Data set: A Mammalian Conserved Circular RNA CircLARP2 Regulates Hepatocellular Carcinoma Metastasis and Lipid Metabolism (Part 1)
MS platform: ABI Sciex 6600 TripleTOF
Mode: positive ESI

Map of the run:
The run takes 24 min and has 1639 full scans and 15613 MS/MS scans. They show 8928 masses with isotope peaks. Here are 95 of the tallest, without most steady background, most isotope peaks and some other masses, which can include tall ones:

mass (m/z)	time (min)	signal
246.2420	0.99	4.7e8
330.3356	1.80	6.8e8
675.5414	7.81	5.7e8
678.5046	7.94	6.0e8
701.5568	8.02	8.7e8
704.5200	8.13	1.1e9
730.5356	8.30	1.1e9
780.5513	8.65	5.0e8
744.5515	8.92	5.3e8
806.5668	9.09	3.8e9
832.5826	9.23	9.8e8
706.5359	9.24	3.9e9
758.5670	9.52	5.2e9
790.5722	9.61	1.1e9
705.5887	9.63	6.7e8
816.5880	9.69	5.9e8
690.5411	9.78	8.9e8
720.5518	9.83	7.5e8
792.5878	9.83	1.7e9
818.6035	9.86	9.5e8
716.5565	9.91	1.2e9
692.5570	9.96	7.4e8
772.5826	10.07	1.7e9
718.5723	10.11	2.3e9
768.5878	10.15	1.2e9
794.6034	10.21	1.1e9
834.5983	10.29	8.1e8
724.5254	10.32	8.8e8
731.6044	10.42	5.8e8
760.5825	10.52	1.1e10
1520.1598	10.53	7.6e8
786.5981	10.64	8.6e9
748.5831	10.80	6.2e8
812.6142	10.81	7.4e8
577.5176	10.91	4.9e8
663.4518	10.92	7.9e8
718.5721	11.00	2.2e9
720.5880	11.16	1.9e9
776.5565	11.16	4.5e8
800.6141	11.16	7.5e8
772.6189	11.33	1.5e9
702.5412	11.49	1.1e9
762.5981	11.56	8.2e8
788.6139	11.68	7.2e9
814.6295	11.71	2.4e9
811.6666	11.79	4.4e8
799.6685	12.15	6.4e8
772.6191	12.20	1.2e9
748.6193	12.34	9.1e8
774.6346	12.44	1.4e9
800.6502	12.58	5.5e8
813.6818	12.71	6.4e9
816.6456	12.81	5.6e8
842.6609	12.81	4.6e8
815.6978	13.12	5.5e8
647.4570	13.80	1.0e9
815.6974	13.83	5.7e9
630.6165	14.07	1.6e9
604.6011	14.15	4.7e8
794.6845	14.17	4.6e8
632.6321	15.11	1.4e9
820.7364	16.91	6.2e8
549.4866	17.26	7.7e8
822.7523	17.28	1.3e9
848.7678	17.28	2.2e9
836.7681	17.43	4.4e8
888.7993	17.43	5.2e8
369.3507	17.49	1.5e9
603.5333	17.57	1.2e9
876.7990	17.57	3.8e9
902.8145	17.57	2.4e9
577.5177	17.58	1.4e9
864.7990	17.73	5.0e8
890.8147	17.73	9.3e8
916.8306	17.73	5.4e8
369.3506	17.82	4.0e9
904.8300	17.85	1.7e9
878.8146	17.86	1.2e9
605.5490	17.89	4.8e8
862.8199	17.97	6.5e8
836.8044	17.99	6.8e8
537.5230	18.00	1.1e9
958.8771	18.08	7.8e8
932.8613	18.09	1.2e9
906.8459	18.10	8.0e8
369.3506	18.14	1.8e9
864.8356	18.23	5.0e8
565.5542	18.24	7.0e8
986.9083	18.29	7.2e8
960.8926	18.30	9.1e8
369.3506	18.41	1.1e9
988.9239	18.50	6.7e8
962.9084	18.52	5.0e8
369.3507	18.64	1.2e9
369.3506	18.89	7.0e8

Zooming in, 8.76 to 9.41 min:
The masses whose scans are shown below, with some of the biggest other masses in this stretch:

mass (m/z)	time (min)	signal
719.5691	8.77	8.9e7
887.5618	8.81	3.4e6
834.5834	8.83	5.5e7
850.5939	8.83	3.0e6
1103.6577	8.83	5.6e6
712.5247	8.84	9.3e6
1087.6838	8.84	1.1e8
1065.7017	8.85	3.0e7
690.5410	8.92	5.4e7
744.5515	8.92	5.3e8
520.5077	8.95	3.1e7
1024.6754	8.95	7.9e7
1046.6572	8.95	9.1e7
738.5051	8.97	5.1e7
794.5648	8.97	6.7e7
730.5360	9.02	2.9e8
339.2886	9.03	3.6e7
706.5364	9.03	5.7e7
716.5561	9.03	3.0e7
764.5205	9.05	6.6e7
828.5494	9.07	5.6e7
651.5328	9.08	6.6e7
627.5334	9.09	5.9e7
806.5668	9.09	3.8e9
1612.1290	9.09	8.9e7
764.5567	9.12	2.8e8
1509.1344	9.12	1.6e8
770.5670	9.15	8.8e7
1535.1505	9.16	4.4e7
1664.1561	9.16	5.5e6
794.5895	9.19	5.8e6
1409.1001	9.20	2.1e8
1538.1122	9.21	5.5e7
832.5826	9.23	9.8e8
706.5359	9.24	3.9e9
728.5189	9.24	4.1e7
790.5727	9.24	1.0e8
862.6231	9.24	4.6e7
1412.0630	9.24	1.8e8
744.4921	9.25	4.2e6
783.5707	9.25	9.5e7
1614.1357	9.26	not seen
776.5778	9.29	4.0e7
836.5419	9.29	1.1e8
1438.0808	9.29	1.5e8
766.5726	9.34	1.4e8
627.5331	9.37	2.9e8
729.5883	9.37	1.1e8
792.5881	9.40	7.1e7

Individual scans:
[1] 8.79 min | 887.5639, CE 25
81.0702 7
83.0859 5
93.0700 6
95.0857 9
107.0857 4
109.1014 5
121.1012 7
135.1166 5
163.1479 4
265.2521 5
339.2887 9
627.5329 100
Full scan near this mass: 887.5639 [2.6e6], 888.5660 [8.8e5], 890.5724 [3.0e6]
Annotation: Composition C47H84O13P+; not identified further.

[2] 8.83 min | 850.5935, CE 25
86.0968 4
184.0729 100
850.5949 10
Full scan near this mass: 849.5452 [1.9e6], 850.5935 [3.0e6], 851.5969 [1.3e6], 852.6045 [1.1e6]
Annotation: C48H85NO9P+; most likely C48H84NO9P as [M+H]+. No structure assigned. (p = 0.89). Likely class: Glycerophospholipids.
Peaks: 86.0968 = C5H12N+ | 184.0729 = C5H15NO4P+ | 850.5949 = C48H85NO9P+ (precursor)

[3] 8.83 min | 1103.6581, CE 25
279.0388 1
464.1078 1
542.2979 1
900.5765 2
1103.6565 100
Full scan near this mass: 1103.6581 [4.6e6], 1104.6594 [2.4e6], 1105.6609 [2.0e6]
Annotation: Tentatively CCCCCCCCCCCCCC=CC(O)C(COC1OC(CO)C(OC2OC(CO)C(O)C(OC3OC(CO)C(O)C(O)C3NC(C)=O)C2O)C(O)C1O)NC(=O)CCCCCCCCCCCCCCC or a related isomer (C54H100N2O18, [M+K]+). (p = 0.52). Likely class: Sphingolipids. This ion alone may not settle the call.
Peaks: 279.0388 = C10H12KN2O5+ | 1103.6565 = C54H100KN2O18+ (precursor)

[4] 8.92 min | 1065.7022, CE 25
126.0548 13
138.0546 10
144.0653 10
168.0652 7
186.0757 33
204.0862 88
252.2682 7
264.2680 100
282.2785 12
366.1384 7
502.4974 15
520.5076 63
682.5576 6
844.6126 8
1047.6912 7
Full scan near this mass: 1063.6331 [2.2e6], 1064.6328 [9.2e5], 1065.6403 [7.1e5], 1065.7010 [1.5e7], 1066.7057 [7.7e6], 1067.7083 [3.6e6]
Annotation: Elutes with scan 3, and together they fit one molecule, C54H100N2O18, as [M+K]+ there and [M+H]+ here. Tentatively CCCCCCCCCCCCCC=CC(O)C(COC1OC(CO)C(OC2OC(CO)C(O)C(OC3OC(CO)C(O)C(O)C3NC(C)=O)C2O)C(O)C1O)NC(=O)CCCCCCCCCCCCCCC or a related isomer (C54H100N2O18, [M+H]+). (p = 0.53). Likely class: Sphingolipids.
Peaks: 126.0548 = C6H8NO2+ | 138.0546 = C7H8NO2+ | 144.0653 = C6H10NO3+ | 168.0652 = C8H10NO3+ | 186.0757 = C8H12NO4+ | 204.0862 = C8H14NO5+ | 252.2682 = C17H34N+ | 264.2680 = C18H34N+ | 282.2785 = C18H36NO+ | 502.4974 = C34H64NO+ | 1047.6912 = C54H99N2O17+ loss of H2O
Candidates for C54H100N2O18 [M+H]+, with the chance of each: CCCCCCCCCCCCCC=CC(O)C(COC1OC(CO)C(OC2OC(CO)C(O)C(OC3OC(CO)C(O)C(O)C3NC(C)=O)C2O)C(O)C1O)NC(=O)CCCCCCCCCCCCCCC, p=0.18 | GA2 d18:1/16:0, CCCCCCCCCCCCCC=CC(O)C(COC1OC(CO)C(OC2OC(CO)C(OC3OC(CO)C(O)C(O)C3NC(C)=O)C(O)C2O)C(O)C1O)NC(=O)CCCCCCCCCCCCCCC, p=0.17 | none of these, p=0.65

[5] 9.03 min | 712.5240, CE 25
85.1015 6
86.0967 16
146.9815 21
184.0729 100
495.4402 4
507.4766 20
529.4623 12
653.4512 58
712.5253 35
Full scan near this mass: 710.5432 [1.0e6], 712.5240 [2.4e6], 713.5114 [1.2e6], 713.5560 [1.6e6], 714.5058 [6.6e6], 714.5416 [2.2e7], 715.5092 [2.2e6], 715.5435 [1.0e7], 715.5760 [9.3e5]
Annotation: Composition C38H76NNaO7P+; not identified further. (p = 0.97). Likely class: Glycerophospholipids. This ion alone may not settle the call.
Peaks: 85.1015 = C6H13+ | 86.0967 = C5H12N+ | 146.9815 = C2H5NaO4P+ | 529.4623 = C35H61O3+ | 653.4512 = C35H67NaO7P+ loss of C3H9N | 712.5253 = C38H76NNaO7P+ (precursor)

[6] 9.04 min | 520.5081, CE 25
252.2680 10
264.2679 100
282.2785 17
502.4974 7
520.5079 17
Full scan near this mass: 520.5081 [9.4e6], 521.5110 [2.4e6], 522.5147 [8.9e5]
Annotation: Composition C34H66NO2+; not identified further. (p = 1.00). Likely class: Sphingolipids.
Peaks: 252.2680 = C17H34N+ | 264.2679 = C18H34N+ | 282.2785 = C18H36NO+ | 502.4974 = C34H64NO+ loss of H2O | 520.5079 = C34H66NO2+ (precursor)

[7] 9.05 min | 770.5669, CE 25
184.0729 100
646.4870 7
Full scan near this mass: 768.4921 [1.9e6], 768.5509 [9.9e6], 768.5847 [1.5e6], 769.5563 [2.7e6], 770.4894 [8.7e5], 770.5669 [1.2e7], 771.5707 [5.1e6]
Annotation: C43H81NO8P+; most likely C43H80NO8P as [M+H]+. No structure assigned. (p = 0.97). Likely class: Glycerophospholipids.
Peaks: 184.0729 = C5H15NO4P+

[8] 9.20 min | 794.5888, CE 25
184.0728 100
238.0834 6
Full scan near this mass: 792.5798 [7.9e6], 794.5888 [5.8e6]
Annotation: C42H85NO10P+; most likely C42H84NO10P as [M+H]+. No structure assigned. (p = 0.77). Likely class: Glycerophospholipids.
Peaks: 184.0728 = C5H15NO4P+ | 238.0834 = C8H17NO5P+

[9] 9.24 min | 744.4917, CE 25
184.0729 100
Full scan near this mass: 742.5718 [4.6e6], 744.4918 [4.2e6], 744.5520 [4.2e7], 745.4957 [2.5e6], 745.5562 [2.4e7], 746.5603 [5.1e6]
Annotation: Best ion formula, uncertain: C41H72NNaO7P+. This ion alone may not settle the call. (p = 0.74) The spectrum may be mixed.

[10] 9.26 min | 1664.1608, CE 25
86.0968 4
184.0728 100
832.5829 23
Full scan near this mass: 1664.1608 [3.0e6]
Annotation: Lipid PC 40:7 (C48H82NO8P, [2M+H]+); chains and positions are not fixed. This ion alone may not settle the call. (p = 0.91).
Peaks: 86.0968 = C5H12N+ | 184.0728 = C5H15NO4P+

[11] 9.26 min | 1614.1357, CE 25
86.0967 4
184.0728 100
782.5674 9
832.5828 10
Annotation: Best ion formula, uncertain: C90H164N2NaO16P2+.
Peaks: 86.0967 = C5H12N+

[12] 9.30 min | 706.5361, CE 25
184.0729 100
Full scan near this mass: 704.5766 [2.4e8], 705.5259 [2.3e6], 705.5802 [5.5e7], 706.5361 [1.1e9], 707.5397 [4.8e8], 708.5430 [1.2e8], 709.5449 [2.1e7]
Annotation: Lipid PC 30:0 (C38H76NO8P, [M+H]+); chains and positions are not fixed. (p = 0.93).
Peaks: 184.0729 = C5H15NO4P+

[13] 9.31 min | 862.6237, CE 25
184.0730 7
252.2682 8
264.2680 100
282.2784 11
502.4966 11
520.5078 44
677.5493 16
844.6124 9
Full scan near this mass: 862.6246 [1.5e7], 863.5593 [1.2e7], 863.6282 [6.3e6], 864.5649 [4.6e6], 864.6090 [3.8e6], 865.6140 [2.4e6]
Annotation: Hex2Cer 18:1;O2/16:0, C46H87NO13, [M+H]+ (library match). Belongs to dihexosylceramide.
Peaks: 252.2682 = C17H34N+ | 264.2680 = C18H34N+ | 282.2784 = C18H36NO+ | 520.5078 = C34H66NO2+

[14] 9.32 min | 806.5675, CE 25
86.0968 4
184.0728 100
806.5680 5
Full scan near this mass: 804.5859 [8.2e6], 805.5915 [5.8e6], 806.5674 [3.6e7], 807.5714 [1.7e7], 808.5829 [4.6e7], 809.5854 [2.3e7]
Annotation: Lipid PC 38:6 (C46H80NO8P, [M+H]+); chains and positions are not fixed. (p = 0.96).
Peaks: 86.0968 = C5H12N+ | 184.0728 = C5H15NO4P+ | 806.5680 = C46H81NO8P+ (precursor)

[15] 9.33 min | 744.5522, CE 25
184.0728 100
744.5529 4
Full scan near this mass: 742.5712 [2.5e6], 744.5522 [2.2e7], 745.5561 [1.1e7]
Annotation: C41H79NO8P+; most likely C41H78NO8P as [M+H]+. No structure assigned. (p = 1.00).
Peaks: 184.0728 = C5H15NO4P+ | 744.5529 = C41H79NO8P+ (precursor)

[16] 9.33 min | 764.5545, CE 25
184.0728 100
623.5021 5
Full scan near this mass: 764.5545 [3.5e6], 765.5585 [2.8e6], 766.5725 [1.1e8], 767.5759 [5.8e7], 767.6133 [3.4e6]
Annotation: C44H79NO7P+; most likely C44H78NO7P as [M+H]+. No structure assigned. (p = 0.96). Likely class: Glycerophospholipids.
Peaks: 184.0728 = C5H15NO4P+

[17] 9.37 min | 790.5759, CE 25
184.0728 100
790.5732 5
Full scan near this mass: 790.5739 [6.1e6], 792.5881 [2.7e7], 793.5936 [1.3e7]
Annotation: Lipid PC O-38:7 (C46H80NO7P, [M+H]+); chains and positions are not fixed. (p = 0.92).
Peaks: 184.0728 = C5H15NO4P+ | 790.5732 = C46H81NO7P+ (precursor)

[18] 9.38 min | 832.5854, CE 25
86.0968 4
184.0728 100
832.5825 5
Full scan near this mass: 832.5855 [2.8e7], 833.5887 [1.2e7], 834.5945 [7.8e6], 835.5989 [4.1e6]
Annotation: C48H83NO8P+; most likely C48H82NO8P as [M+H]+. No structure assigned. (p = 0.99). Likely class: Glycerophospholipids.
Peaks: 86.0968 = C5H12N+ | 184.0728 = C5H15NO4P+ | 832.5825 = C48H83NO8P+ (precursor)

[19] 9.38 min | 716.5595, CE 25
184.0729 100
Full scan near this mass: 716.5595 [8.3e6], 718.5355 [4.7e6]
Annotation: [M+H]+ of PC O-32:2, C40H78NO7P (rule-based lipid annotation).
Peaks: 184.0729 = C5H15NO4P+

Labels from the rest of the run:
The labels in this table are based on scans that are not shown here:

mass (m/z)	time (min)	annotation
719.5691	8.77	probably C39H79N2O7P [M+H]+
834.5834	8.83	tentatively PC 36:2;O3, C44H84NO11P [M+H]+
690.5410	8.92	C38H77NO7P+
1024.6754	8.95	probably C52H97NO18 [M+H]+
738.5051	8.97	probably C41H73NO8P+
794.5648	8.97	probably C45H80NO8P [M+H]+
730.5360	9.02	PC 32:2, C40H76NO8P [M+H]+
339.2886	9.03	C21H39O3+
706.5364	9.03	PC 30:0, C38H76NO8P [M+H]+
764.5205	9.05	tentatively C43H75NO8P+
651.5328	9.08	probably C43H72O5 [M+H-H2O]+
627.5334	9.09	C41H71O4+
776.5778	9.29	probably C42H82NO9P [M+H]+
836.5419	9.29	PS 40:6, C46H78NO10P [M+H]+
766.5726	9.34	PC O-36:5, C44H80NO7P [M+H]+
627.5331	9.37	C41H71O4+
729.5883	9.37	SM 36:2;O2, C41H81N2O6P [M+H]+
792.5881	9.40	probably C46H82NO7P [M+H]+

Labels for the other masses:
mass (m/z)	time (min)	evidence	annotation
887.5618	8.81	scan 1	probably C47H84O13P+
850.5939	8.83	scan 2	probably C48H84NO9P [M+H]+
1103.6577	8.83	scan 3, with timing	probably [M+K]+ of the molecule that gives 1065.7017 (C54H100N2O18)
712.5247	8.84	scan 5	probably C38H76NNaO7P+
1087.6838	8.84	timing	probably [M+Na]+ of the molecule that gives 1065.7017 (C54H100N2O18)
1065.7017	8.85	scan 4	tentatively CCCCCCCCCCCCCC=CC(O)C(COC1OC(CO)C(OC2OC(CO)C(O)C(OC3OC(CO)C(O)C(O)C3NC(C)=O)C2O)C(O)C1O)NC(=O)CCCCCCCCCCCCCCC or an isomer, C54H100N2O18 [M+H]+
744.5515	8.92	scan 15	probably C41H78NO8P [M+H]+
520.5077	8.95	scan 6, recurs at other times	C34H66NO2+ (perhaps background, or a peak's tail)
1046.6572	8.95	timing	probably [M+Na]+ of the molecule that gives 1024.6754 (C52H97NO18)
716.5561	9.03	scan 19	PC O-32:2, C40H78NO7P [M+H]+
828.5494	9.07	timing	probably [M+Na]+ of the molecule that gives 806.5668 (PC 38:6)
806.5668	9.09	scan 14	PC 38:6, C46H80NO8P [M+H]+
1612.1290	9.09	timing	probably [2M+H]+ of the molecule that gives 806.5668 (PC 38:6)
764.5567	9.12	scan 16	probably C44H78NO7P [M+H]+
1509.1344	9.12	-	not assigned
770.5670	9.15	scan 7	probably C43H80NO8P [M+H]+
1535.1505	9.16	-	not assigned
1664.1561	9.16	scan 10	likely PC 40:7, C48H82NO8P [2M+H]+
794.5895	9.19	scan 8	probably C42H84NO10P [M+H]+
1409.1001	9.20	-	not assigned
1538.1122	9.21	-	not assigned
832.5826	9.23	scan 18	probably C48H82NO8P [M+H]+
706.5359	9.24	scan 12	PC 30:0, C38H76NO8P [M+H]+
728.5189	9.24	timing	probably [M+Na]+ of the molecule that gives 706.5359 (PC 30:0)
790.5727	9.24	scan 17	PC O-38:7, C46H80NO7P [M+H]+
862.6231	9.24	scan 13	putatively Hex2Cer 18:1;O2/16:0, C46H87NO13 [M+H]+
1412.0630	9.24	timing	probably [2M+H]+ of the molecule that gives 706.5359 (PC 30:0)
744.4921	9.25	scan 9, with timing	tentatively C41H72NNaO7P+ (the spectrum may be mixed), though it may just be [M+K]+ of the molecule that gives 706.5359 (PC 30:0)
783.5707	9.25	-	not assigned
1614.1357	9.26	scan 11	tentatively C90H164N2NaO16P2+ (not in the survey scan, so doubtful)
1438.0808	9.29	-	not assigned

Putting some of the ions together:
- At 8.85 min, 3 masses probably come from one molecule, tentatively CCCCCCCCCCCCCC=CC(O)C(COC1OC(CO)C(OC2OC(CO)C(O)C(OC3OC(CO)C(O)C(O)C3NC(C)=O)C2O)C(O)C1O)NC(=O)CCCCCCCCCCCCCCC or an isomer (C54H100N2O18): 1065.7017 [M+H]+, 1087.6838 [M+Na]+ and 1103.6577 [M+K]+.
- At 8.95 min, 2 masses probably come from one molecule, C52H97NO18: 1024.6754 [M+H]+ and 1046.6572 [M+Na]+.
- At 9.09 min, 3 masses probably come from one molecule, PC 38:6 (C46H80NO8P): 806.5668 [M+H]+, 828.5494 [M+Na]+ and 1612.1290 [2M+H]+.
- At 9.24 min, 3 masses probably come from one molecule, PC 30:0 (C38H76NO8P): 706.5359 [M+H]+, 728.5189 [M+Na]+ and 1412.0630 [2M+H]+.